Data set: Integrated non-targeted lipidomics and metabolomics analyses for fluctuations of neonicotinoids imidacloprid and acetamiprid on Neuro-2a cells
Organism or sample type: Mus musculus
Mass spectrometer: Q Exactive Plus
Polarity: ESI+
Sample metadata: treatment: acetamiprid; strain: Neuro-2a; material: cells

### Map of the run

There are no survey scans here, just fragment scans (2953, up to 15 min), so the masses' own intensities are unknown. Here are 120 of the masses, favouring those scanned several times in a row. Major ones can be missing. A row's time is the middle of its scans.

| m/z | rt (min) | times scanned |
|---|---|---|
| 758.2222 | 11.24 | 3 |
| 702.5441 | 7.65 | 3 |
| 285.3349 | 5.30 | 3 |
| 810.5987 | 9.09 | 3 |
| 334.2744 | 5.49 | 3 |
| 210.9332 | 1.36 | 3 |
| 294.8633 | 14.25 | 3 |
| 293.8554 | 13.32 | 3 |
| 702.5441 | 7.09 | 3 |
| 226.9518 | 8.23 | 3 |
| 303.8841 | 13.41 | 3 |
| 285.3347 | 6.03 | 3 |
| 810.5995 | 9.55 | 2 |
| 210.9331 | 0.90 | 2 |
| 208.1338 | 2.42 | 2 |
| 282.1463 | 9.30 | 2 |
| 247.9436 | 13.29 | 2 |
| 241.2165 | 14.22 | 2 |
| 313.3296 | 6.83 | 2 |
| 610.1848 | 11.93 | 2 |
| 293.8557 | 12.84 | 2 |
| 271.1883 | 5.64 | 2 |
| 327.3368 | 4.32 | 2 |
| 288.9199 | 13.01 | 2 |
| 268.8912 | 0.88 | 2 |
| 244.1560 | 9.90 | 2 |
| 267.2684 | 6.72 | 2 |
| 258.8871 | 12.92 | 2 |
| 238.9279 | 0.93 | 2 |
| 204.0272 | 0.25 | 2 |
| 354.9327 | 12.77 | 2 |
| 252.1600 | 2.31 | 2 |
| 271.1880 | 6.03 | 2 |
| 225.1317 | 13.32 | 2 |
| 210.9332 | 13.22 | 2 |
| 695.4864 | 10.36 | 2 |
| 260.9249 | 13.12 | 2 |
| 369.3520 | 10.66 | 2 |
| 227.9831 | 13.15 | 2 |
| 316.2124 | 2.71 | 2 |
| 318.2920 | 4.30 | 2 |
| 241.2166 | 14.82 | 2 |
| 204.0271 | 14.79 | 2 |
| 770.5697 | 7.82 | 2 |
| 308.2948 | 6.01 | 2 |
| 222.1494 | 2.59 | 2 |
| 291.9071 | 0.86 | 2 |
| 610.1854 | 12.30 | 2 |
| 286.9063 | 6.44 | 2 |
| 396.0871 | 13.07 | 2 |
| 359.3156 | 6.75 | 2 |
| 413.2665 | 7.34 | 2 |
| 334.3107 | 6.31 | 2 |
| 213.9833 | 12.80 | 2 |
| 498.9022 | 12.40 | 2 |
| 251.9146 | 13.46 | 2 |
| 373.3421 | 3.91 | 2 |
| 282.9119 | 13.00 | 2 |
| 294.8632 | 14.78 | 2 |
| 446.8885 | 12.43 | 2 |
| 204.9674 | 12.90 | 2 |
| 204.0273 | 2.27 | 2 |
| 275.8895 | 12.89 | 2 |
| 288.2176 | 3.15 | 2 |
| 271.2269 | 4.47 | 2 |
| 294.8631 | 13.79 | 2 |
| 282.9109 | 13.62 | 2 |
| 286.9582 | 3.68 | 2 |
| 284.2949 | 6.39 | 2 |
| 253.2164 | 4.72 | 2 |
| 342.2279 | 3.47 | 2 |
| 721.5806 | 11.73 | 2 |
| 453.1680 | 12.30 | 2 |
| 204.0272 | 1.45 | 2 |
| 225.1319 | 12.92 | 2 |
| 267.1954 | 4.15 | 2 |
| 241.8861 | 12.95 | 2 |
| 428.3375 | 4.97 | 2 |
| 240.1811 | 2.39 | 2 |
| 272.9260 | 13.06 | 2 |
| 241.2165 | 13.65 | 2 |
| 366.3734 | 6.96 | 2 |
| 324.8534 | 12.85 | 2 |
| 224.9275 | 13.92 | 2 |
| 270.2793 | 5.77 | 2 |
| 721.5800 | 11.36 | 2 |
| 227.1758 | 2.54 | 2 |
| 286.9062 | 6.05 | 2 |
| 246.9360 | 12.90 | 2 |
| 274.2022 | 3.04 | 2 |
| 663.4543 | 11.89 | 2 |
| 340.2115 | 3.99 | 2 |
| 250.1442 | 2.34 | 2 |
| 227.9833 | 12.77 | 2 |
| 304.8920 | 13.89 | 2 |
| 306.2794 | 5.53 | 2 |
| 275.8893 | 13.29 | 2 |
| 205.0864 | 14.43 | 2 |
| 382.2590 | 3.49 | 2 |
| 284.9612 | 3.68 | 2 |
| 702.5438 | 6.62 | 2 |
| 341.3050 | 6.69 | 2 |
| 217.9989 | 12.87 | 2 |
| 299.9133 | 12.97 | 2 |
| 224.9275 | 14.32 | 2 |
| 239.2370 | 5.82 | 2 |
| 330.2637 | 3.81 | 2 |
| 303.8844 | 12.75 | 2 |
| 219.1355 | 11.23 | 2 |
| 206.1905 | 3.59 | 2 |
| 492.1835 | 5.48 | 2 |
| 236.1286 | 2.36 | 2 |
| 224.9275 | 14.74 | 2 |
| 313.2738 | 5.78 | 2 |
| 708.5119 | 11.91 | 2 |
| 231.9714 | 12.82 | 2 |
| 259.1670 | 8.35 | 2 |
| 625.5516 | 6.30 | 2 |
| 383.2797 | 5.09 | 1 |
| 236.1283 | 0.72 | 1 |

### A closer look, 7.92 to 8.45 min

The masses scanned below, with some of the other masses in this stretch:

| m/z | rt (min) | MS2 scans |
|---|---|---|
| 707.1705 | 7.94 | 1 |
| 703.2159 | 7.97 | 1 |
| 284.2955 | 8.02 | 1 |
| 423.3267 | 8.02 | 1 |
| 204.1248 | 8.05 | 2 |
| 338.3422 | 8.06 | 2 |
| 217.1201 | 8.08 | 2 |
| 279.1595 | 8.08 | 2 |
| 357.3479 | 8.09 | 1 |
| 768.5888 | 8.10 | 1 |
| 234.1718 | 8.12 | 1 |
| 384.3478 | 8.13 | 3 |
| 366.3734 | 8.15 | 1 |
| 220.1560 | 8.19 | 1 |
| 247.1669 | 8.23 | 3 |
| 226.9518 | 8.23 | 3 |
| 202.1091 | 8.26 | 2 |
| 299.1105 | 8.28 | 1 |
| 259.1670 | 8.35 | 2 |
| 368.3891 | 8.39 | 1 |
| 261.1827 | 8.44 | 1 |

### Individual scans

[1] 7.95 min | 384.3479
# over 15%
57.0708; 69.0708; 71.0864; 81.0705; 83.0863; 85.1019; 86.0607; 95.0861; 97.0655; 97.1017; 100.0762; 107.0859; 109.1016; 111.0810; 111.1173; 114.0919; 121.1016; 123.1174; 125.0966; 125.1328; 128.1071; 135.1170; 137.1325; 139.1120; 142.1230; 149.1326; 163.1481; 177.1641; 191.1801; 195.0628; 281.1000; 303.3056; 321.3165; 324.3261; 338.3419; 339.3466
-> Likely formula C23H45NO3 ([M+H]+, ion C23H46NO3+).
Assigned peaks:
- 57.0708: C4H9+
- 69.0708: C5H9+
- 71.0864: C5H11+
- 81.0705: C6H9+
- 83.0863: C6H11+
- 85.1019: C6H13+
- 86.0607: C4H8NO+
- 95.0861: C7H11+
- 97.0655: C6H9O+
- 97.1017: C7H13+
- 100.0762: C5H10NO+
- 107.0859: C8H11+
- 109.1016: C8H13+
- 111.0810: C7H11O+
- 111.1173: C8H15+
- 114.0919: C6H12NO+
- 121.1016: C9H13+
- 123.1174: C9H15+
- 125.0966: C8H13O+
- 125.1328: C9H17+
- 128.1071: C7H14NO+
- 135.1170: C10H15+
- 137.1325: C10H17+
- 139.1120: C9H15O+
- 142.1230: C8H16NO+
- 149.1326: C11H17+
- 163.1481: C12H19+
- 177.1641: C13H21+
- 191.1801: C14H23+
- 303.3056: C22H39+
- 321.3165: C22H41O+ (loss of CH5NO2)
- 324.3261: C21H42NO+ (loss of C2H4O2)
- 338.3419: C22H44NO+ (loss of CH2O2)

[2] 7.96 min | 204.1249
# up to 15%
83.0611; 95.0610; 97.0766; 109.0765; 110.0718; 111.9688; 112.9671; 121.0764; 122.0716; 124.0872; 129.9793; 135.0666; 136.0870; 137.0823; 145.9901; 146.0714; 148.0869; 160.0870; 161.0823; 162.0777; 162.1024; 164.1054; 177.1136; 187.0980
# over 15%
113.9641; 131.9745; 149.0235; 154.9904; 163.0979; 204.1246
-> Best ion formula, uncertain: C10H14N5+. The call may need more than this one scan. Some main peaks are unassigned, so the spectrum may be mixed.

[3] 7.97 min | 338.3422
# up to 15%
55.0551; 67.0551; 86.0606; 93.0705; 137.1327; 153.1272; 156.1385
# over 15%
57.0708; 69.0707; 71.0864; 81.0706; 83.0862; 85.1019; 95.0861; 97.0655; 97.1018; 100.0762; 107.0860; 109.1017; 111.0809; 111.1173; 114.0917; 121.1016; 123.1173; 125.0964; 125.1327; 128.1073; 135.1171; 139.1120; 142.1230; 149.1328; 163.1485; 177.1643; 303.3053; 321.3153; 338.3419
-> C22H43NO, seen as [M+H]+: FA 22:1 amide.
Assigned peaks:
- 57.0708: C4H9+
- 67.0551: C5H7+
- 69.0707: C5H9+
- 71.0864: C5H11+
- 81.0706: C6H9+
- 83.0862: C6H11+
- 85.1019: C6H13+
- 86.0606: C4H8NO+
- 93.0705: C7H9+
- 95.0861: C7H11+
- 97.0655: C6H9O+
- 97.1018: C7H13+
- 100.0762: C5H10NO+
- 107.0860: C8H11+
- 109.1017: C8H13+
- 111.0809: C7H11O+
- 111.1173: C8H15+
- 114.0917: C6H12NO+
- 121.1016: C9H13+
- 123.1173: C9H15+
- 125.0964: C8H13O+
- 125.1327: C9H17+
- 128.1073: C7H14NO+
- 135.1171: C10H15+
- 137.1327: C10H17+
- 139.1120: C9H15O+
- 142.1230: C8H16NO+
- 149.1328: C11H17+
- 153.1272: C10H17O+
- 156.1385: C9H18NO+
- 163.1485: C12H19+
- 177.1643: C13H21+
- 303.3053: C22H39+ (loss of H2O + NH3)
- 321.3153: C22H41O+ (loss of NH3)
- 338.3419: precursor

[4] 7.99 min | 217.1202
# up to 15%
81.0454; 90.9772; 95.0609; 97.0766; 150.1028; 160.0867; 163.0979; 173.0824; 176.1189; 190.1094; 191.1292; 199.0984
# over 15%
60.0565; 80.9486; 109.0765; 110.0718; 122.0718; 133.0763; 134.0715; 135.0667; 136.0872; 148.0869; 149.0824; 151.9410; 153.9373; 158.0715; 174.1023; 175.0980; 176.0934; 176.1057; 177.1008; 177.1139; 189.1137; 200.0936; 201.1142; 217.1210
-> Best ion formula, uncertain: C10H13N6+. The call may need more than this one scan.
Assigned peaks:
- 81.0454: C4H5N2+
- 95.0609: C5H7N2+
- 97.0766: C5H9N2+
- 109.0765: C6H9N2+
- 110.0718: C5H8N3+
- 122.0718: C6H8N3+ (loss of C4H5N3)
- 133.0763: C8H9N2+ (loss of C2H4N4)
- 134.0715: C7H8N3+ (loss of C3H5N3)
- 135.0667: C6H7N4+ (loss of C4H6N2)
- 136.0872: C7H10N3+ (loss of C3H3N3)
- 148.0869: C8H10N3+ (loss of C2H3N3)
- 149.0824: C7H9N4+ (loss of C3H4N2)
- 150.1028: C8H12N3+ (loss of C2HN3)
- 158.0715: C9H8N3+ (loss of CH5N3)
- 160.0867: C9H10N3+ (loss of CH3N3)
- 163.0979: C8H11N4+ (loss of C2H2N2)
- 173.0824: C9H9N4+ (loss of CH4N2)
- 175.0980: C9H11N4+ (loss of CH2N2)
- 176.0934: C8H10N5+ (loss of C2H3N)
- 176.1057: C9H12N4+•
- 177.1008: C8H11N5+•
- 190.1094: C9H12N5+ (loss of HCN)
- 200.0936: C10H10N5+ (loss of NH3)
- 217.1210: precursor

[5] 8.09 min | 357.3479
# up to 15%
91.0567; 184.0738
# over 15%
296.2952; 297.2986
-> Ranked ion formulas (unconfirmed): C21H45N2O2+, score 0.16.

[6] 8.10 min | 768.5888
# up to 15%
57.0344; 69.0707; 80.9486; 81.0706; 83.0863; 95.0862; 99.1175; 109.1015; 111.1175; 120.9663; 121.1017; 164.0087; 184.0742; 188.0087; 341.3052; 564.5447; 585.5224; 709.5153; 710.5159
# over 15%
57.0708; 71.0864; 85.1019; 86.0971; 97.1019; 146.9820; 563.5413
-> Best ion formula, uncertain: C42H84NNaO7P+. Class: Glycerophospholipids.
Assigned peaks:
- 57.0344: C3H5O+
- 57.0708: C4H9+
- 69.0707: C5H9+
- 71.0864: C5H11+
- 81.0706: C6H9+
- 83.0863: C6H11+
- 85.1019: C6H13+
- 86.0971: C5H12N+
- 95.0862: C7H11+
- 97.1019: C7H13+
- 99.1175: C7H15+
- 109.1015: C8H13+
- 111.1175: C8H15+
- 121.1017: C9H13+
- 146.9820: C2H5NaO4P+
- 164.0087: C2H8NNaO4P+
- 188.0087: C4H8NNaO4P+
- 341.3052: C21H41O3+
- 585.5224: C37H70NaO3+
- 709.5153: C39H75NaO7P+ (loss of C3H9N)

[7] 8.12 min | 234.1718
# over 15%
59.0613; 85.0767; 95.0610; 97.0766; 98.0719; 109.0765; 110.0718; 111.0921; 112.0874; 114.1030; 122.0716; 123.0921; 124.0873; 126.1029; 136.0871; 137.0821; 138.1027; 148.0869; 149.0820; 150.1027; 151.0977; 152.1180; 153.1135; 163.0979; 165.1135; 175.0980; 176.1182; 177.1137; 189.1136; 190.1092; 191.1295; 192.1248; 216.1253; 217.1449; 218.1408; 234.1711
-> Mass differences fit NH3 to 217.1449, C3H6 to 192.1248, C2H7N to 189.1136, C3H9N to 175.0980. Ranked ion formulas (unconfirmed): C12H20N5+, score 0.60. If C12H20N5+: assigned ions: 218.1408 C11H16N5+, 217.1449 C12H17N4+, 192.1248 C9H14N5+, 191.1295 C10H15N4+, 190.1092 C9H12N5+, 189.1136 C10H13N4+, 176.1182 C10H14N3+, 175.0980 C9H11N4+, 165.1135 C8H13N4+, 163.0979 C8H11N4+, 153.1135 C7H13N4+, 152.1180 C8H14N3+, 151.0977 C7H11N4+, 150.1027 C8H12N3+, 149.0820 C7H9N4+, 148.0869 C8H10N3+, 138.1027 C7H12N3+, 137.0821 C6H9N4+, 136.0871 C7H10N3+, 126.1029 C6H12N3+, 124.0873 C6H10N3+, 123.0921 C7H11N2+, 122.0716 C6H8N3+, 114.1030 C5H12N3+, 112.0874 C5H10N3+, 111.0921 C6H11N2+, 110.0718 C5H8N3+, 109.0765 C6H9N2+, 98.0719 C4H8N3+, 97.0766 C5H9N2+, 95.0610 C5H7N2+, 85.0767 C4H9N2+, 59.0613 C2H7N2+.

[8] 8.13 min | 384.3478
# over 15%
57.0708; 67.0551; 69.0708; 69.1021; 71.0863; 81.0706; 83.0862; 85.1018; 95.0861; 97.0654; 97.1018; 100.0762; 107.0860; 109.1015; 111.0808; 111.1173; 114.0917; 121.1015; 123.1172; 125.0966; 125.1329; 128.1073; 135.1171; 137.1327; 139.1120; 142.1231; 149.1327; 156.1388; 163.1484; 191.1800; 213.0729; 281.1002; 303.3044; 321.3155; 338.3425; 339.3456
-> Likely formula C23H45NO3 ([M+H]+, ion C23H46NO3+).
Assigned peaks:
- 57.0708: C4H9+
- 67.0551: C5H7+
- 69.0708: C5H9+
- 71.0863: C5H11+
- 81.0706: C6H9+
- 83.0862: C6H11+
- 85.1018: C6H13+
- 95.0861: C7H11+
- 97.0654: C6H9O+
- 97.1018: C7H13+
- 100.0762: C5H10NO+
- 107.0860: C8H11+
- 109.1015: C8H13+
- 111.0808: C7H11O+
- 111.1173: C8H15+
- 114.0917: C6H12NO+
- 121.1015: C9H13+
- 123.1172: C9H15+
- 125.0966: C8H13O+
- 125.1329: C9H17+
- 128.1073: C7H14NO+
- 135.1171: C10H15+
- 137.1327: C10H17+
- 139.1120: C9H15O+
- 142.1231: C8H16NO+
- 149.1327: C11H17+
- 156.1388: C9H18NO+
- 163.1484: C12H19+
- 191.1800: C14H23+
- 303.3044: C22H39+
- 321.3155: C22H41O+ (loss of CH5NO2)
- 338.3425: C22H44NO+ (loss of CH2O2)

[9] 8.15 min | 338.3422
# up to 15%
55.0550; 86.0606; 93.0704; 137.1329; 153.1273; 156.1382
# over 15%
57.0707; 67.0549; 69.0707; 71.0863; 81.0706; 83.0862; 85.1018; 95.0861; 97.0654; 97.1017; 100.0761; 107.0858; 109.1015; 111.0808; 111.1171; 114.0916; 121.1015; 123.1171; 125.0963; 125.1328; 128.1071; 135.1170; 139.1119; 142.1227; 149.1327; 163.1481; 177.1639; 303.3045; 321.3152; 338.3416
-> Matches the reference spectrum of FA 22:1 amide: C22H43NO, ion [M+H]+.
Assigned peaks:
- 57.0707: C4H9+
- 67.0549: C5H7+
- 69.0707: C5H9+
- 71.0863: C5H11+
- 81.0706: C6H9+
- 83.0862: C6H11+
- 85.1018: C6H13+
- 86.0606: C4H8NO+
- 93.0704: C7H9+
- 95.0861: C7H11+
- 97.0654: C6H9O+
- 97.1017: C7H13+
- 100.0761: C5H10NO+
- 107.0858: C8H11+
- 109.1015: C8H13+
- 111.0808: C7H11O+
- 111.1171: C8H15+
- 114.0916: C6H12NO+
- 121.1015: C9H13+
- 123.1171: C9H15+
- 125.0963: C8H13O+
- 125.1328: C9H17+
- 128.1071: C7H14NO+
- 135.1170: C10H15+
- 137.1329: C10H17+
- 139.1119: C9H15O+
- 142.1227: C8H16NO+
- 149.1327: C11H17+
- 153.1273: C10H17O+
- 156.1382: C9H18NO+
- 163.1481: C12H19+
- 177.1639: C13H21+
- 303.3045: C22H39+ (loss of H2O + NH3)
- 321.3152: C22H41O+ (loss of NH3)
- 338.3416: precursor

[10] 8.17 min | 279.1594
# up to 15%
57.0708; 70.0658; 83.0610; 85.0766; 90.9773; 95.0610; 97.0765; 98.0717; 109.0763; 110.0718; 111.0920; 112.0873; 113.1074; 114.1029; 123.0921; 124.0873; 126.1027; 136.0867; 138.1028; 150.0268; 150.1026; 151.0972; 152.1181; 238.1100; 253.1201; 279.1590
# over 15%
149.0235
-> Composition C16H23O4+; not identified further.
Assigned peaks:
- 57.0708: C4H9+
- 149.0235: C8H5O3+
- 151.0972: C6H15O4+
- 279.1590: precursor
Ranked candidates for C16H22O4 [M+H]+:
- 0.07 Dibutyl phthalate, CCCCOC(=O)c1ccccc1C(=O)OCCCC
- 0.03 O=C1CCC2(CC1)OOC1(O2)C2CC3CC(C2)CC1C3
- 0.90 other

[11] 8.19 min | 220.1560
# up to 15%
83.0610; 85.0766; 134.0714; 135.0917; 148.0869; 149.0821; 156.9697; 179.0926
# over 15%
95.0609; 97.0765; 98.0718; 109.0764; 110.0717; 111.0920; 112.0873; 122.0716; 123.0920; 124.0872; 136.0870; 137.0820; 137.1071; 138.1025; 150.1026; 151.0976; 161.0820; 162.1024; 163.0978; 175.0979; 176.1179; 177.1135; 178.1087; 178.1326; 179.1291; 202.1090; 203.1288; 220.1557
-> Best ion formula, uncertain: C11H18N5+.
Assigned peaks:
- 83.0610: C4H7N2+
- 85.0766: C4H9N2+
- 95.0609: C5H7N2+
- 97.0765: C5H9N2+
- 98.0718: C4H8N3+
- 109.0764: C6H9N2+
- 110.0717: C5H8N3+
- 111.0920: C6H11N2+
- 112.0873: C5H10N3+
- 122.0716: C6H8N3+ (loss of C5H10N2)
- 123.0920: C7H11N2+ (loss of C4H7N3)
- 124.0872: C6H10N3+ (loss of C5H8N2)
- 134.0714: C7H8N3+ (loss of C4H10N2)
- 135.0917: C8H11N2+ (loss of C3H7N3)
- 136.0870: C7H10N3+ (loss of C4H8N2)
- 137.0820: C6H9N4+ (loss of C5H9N)
- 137.1071: C8H13N2+ (loss of C3H5N3)
- 138.1025: C7H12N3+ (loss of C4H6N2)
- 148.0869: C8H10N3+ (loss of C3H8N2)
- 149.0821: C7H9N4+ (loss of C4H9N)
- 150.1026: C8H12N3+ (loss of C3H6N2)
- 151.0976: C7H11N4+ (loss of C4H7N)
- 161.0820: C8H9N4+ (loss of C3H9N)
- 162.1024: C9H12N3+ (loss of C2H6N2)
- 163.0978: C8H11N4+ (loss of C3H7N)
- 175.0979: C9H11N4+ (loss of C2H7N)
- 176.1179: C10H14N3+ (loss of CH4N2)
- 178.1087: C8H12N5+ (loss of C3H6)
- 179.1291: C9H15N4+ (loss of C2H3N)
- 203.1288: C11H15N4+ (loss of NH3)
- 220.1557: precursor

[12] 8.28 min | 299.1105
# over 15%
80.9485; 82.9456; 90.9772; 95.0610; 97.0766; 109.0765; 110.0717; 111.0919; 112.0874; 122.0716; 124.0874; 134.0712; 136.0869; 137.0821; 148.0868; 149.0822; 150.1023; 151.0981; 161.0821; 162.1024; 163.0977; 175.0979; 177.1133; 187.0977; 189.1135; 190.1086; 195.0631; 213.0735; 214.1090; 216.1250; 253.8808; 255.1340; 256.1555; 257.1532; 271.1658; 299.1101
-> Likely formula C12H20O7 ([M+Na]+, ion C12H20NaO7+).

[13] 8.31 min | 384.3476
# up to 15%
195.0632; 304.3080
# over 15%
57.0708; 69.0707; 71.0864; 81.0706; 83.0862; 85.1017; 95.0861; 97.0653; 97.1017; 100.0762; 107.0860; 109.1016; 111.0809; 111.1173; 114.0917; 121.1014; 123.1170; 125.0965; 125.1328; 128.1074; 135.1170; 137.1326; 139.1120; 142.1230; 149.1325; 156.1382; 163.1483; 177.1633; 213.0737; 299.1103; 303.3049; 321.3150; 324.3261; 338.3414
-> Likely formula C23H45NO3 ([M+H]+, ion C23H46NO3+).
Assigned peaks:
- 57.0708: C4H9+
- 69.0707: C5H9+
- 71.0864: C5H11+
- 81.0706: C6H9+
- 83.0862: C6H11+
- 85.1017: C6H13+
- 95.0861: C7H11+
- 97.0653: C6H9O+
- 97.1017: C7H13+
- 100.0762: C5H10NO+
- 107.0860: C8H11+
- 109.1016: C8H13+
- 111.0809: C7H11O+
- 111.1173: C8H15+
- 114.0917: C6H12NO+
- 121.1014: C9H13+
- 123.1170: C9H15+
- 125.0965: C8H13O+
- 125.1328: C9H17+
- 128.1074: C7H14NO+
- 135.1170: C10H15+
- 137.1326: C10H17+
- 139.1120: C9H15O+
- 142.1230: C8H16NO+
- 149.1325: C11H17+
- 156.1382: C9H18NO+
- 163.1483: C12H19+
- 303.3049: C22H39+
- 321.3150: C22H41O+ (loss of CH5NO2)
- 324.3261: C21H42NO+ (loss of C2H4O2)
- 338.3414: C22H44NO+ (loss of CH2O2)
Ranked candidates for C23H45NO3 [M+H]+:
- 0.36 23-amino-23-oxotricosanoic acid, NC(=O)CCCCCCCCCCCCCCCCCCCCCC(=O)O
- 0.64 other

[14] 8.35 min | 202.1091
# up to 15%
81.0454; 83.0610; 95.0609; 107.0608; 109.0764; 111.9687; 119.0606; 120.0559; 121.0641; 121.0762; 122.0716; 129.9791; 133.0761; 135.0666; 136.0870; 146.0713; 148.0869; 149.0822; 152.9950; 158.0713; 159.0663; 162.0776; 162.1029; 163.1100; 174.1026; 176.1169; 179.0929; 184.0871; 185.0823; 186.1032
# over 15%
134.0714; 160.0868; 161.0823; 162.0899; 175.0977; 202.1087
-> Best ion formula, uncertain: C10H12N5+. The call may need more than this one scan.
Assigned peaks:
- 81.0454: C4H5N2+
- 83.0610: C4H7N2+
- 95.0609: C5H7N2+
- 107.0608: C6H7N2+ (loss of C4H5N3)
- 109.0764: C6H9N2+ (loss of C4H3N3)
- 119.0606: C7H7N2+ (loss of C3H5N3)
- 120.0559: C6H6N3+ (loss of C4H6N2)
- 121.0762: C7H9N2+ (loss of C3H3N3)
- 122.0716: C6H8N3+ (loss of C4H4N2)
- 133.0761: C8H9N2+ (loss of C2H3N3)
- 134.0714: C7H8N3+ (loss of C3H4N2)
- 135.0666: C6H7N4+ (loss of C4H5N)
- 136.0870: C7H10N3+ (loss of C3H2N2)
- 146.0713: C8H8N3+ (loss of C2H4N2)
- 148.0869: C8H10N3+ (loss of C2H2N2)
- 149.0822: C7H9N4+ (loss of C3H3N)
- 158.0713: C9H8N3+ (loss of CH4N2)
- 159.0663: C8H7N4+ (loss of C2H5N)
- 160.0868: C9H10N3+ (loss of CH2N2)
- 161.0823: C8H9N4+ (loss of C2H3N)
- 162.0776: C7H8N5+ (loss of C3H4)
- 162.0899: C8H10N4+•
- 162.1029: C9H12N3+ (loss of CN2)
- 175.0977: C9H11N4+ (loss of HCN)
- 185.0823: C10H9N4+ (loss of NH3)
- 202.1087: precursor

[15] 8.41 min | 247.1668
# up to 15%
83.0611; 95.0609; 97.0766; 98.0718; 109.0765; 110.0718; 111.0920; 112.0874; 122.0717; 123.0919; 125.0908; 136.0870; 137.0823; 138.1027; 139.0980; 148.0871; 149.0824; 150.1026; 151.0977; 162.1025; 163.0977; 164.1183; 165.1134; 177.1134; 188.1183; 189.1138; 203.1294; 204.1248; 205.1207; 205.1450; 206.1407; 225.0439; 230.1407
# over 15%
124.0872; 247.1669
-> Best ion formula, uncertain: C12H19N6+.
Assigned peaks:
- 83.0611: C4H7N2+
- 95.0609: C5H7N2+
- 97.0766: C5H9N2+
- 98.0718: C4H8N3+
- 109.0765: C6H9N2+
- 110.0718: C5H8N3+
- 111.0920: C6H11N2+
- 112.0874: C5H10N3+
- 122.0717: C6H8N3+
- 123.0919: C7H11N2+
- 124.0872: C6H10N3+
- 136.0870: C7H10N3+
- 137.0823: C6H9N4+
- 138.1027: C7H12N3+
- 139.0980: C6H11N4+
- 148.0871: C8H10N3+ (loss of C4H9N3)
- 149.0824: C7H9N4+ (loss of C5H10N2)
- 150.1026: C8H12N3+ (loss of C4H7N3)
- 151.0977: C7H11N4+ (loss of C5H8N2)
- 162.1025: C9H12N3+ (loss of C3H7N3)
- 163.0977: C8H11N4+ (loss of C4H8N2)
- 164.1183: C9H14N3+ (loss of C3H5N3)
- 165.1134: C8H13N4+ (loss of C4H6N2)
- 188.1183: C11H14N3+ (loss of CH5N3)
- 189.1138: C10H13N4+ (loss of C2H6N2)
- 203.1294: C11H15N4+ (loss of CH4N2)
- 204.1248: C10H14N5+ (loss of C2H5N)
- 205.1207: C9H13N6+ (loss of C3H6)
- 205.1450: C11H17N4+ (loss of CH2N2)
- 206.1407: C10H16N5+ (loss of C2H3N)
- 230.1407: C12H16N5+ (loss of NH3)
- 247.1669: precursor

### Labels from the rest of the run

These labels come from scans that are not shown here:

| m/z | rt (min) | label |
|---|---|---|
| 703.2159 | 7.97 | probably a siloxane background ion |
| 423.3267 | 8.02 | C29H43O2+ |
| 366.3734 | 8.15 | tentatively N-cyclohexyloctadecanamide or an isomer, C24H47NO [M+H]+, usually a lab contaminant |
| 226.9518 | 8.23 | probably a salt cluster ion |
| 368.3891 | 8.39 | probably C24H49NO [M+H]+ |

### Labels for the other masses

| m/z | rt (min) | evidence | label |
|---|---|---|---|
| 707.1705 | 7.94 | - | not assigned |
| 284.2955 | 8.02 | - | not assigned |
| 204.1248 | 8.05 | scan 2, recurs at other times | tentatively C10H14N5+ (the spectrum may be mixed) (perhaps background, or a peak's tail) |
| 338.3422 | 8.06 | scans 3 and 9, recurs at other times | putatively FA 22:1 amide, C22H43NO [M+H]+, usually a lab contaminant (perhaps background, or a peak's tail) |
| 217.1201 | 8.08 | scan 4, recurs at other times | tentatively C10H13N6+ (perhaps background, or a peak's tail) |
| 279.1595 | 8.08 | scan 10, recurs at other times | C16H23O4+ (perhaps background, or a peak's tail) |
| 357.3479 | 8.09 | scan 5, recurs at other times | not assigned (perhaps background, or a peak's tail) |
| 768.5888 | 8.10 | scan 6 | tentatively C42H84NNaO7P+ |
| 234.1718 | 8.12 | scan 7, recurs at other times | not assigned (perhaps background, or a peak's tail) |
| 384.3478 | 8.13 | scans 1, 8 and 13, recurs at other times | probably C23H45NO3 [M+H]+ (perhaps background, or a peak's tail) |
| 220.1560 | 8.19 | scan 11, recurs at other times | tentatively C11H18N5+ (perhaps background, or a peak's tail) |
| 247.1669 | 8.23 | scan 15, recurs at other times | tentatively C12H19N6+ (perhaps background, or a peak's tail) |
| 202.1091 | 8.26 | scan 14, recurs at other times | tentatively C10H12N5+ (perhaps background, or a peak's tail) |
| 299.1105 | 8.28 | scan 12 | probably C12H20O7 [M+Na]+ |
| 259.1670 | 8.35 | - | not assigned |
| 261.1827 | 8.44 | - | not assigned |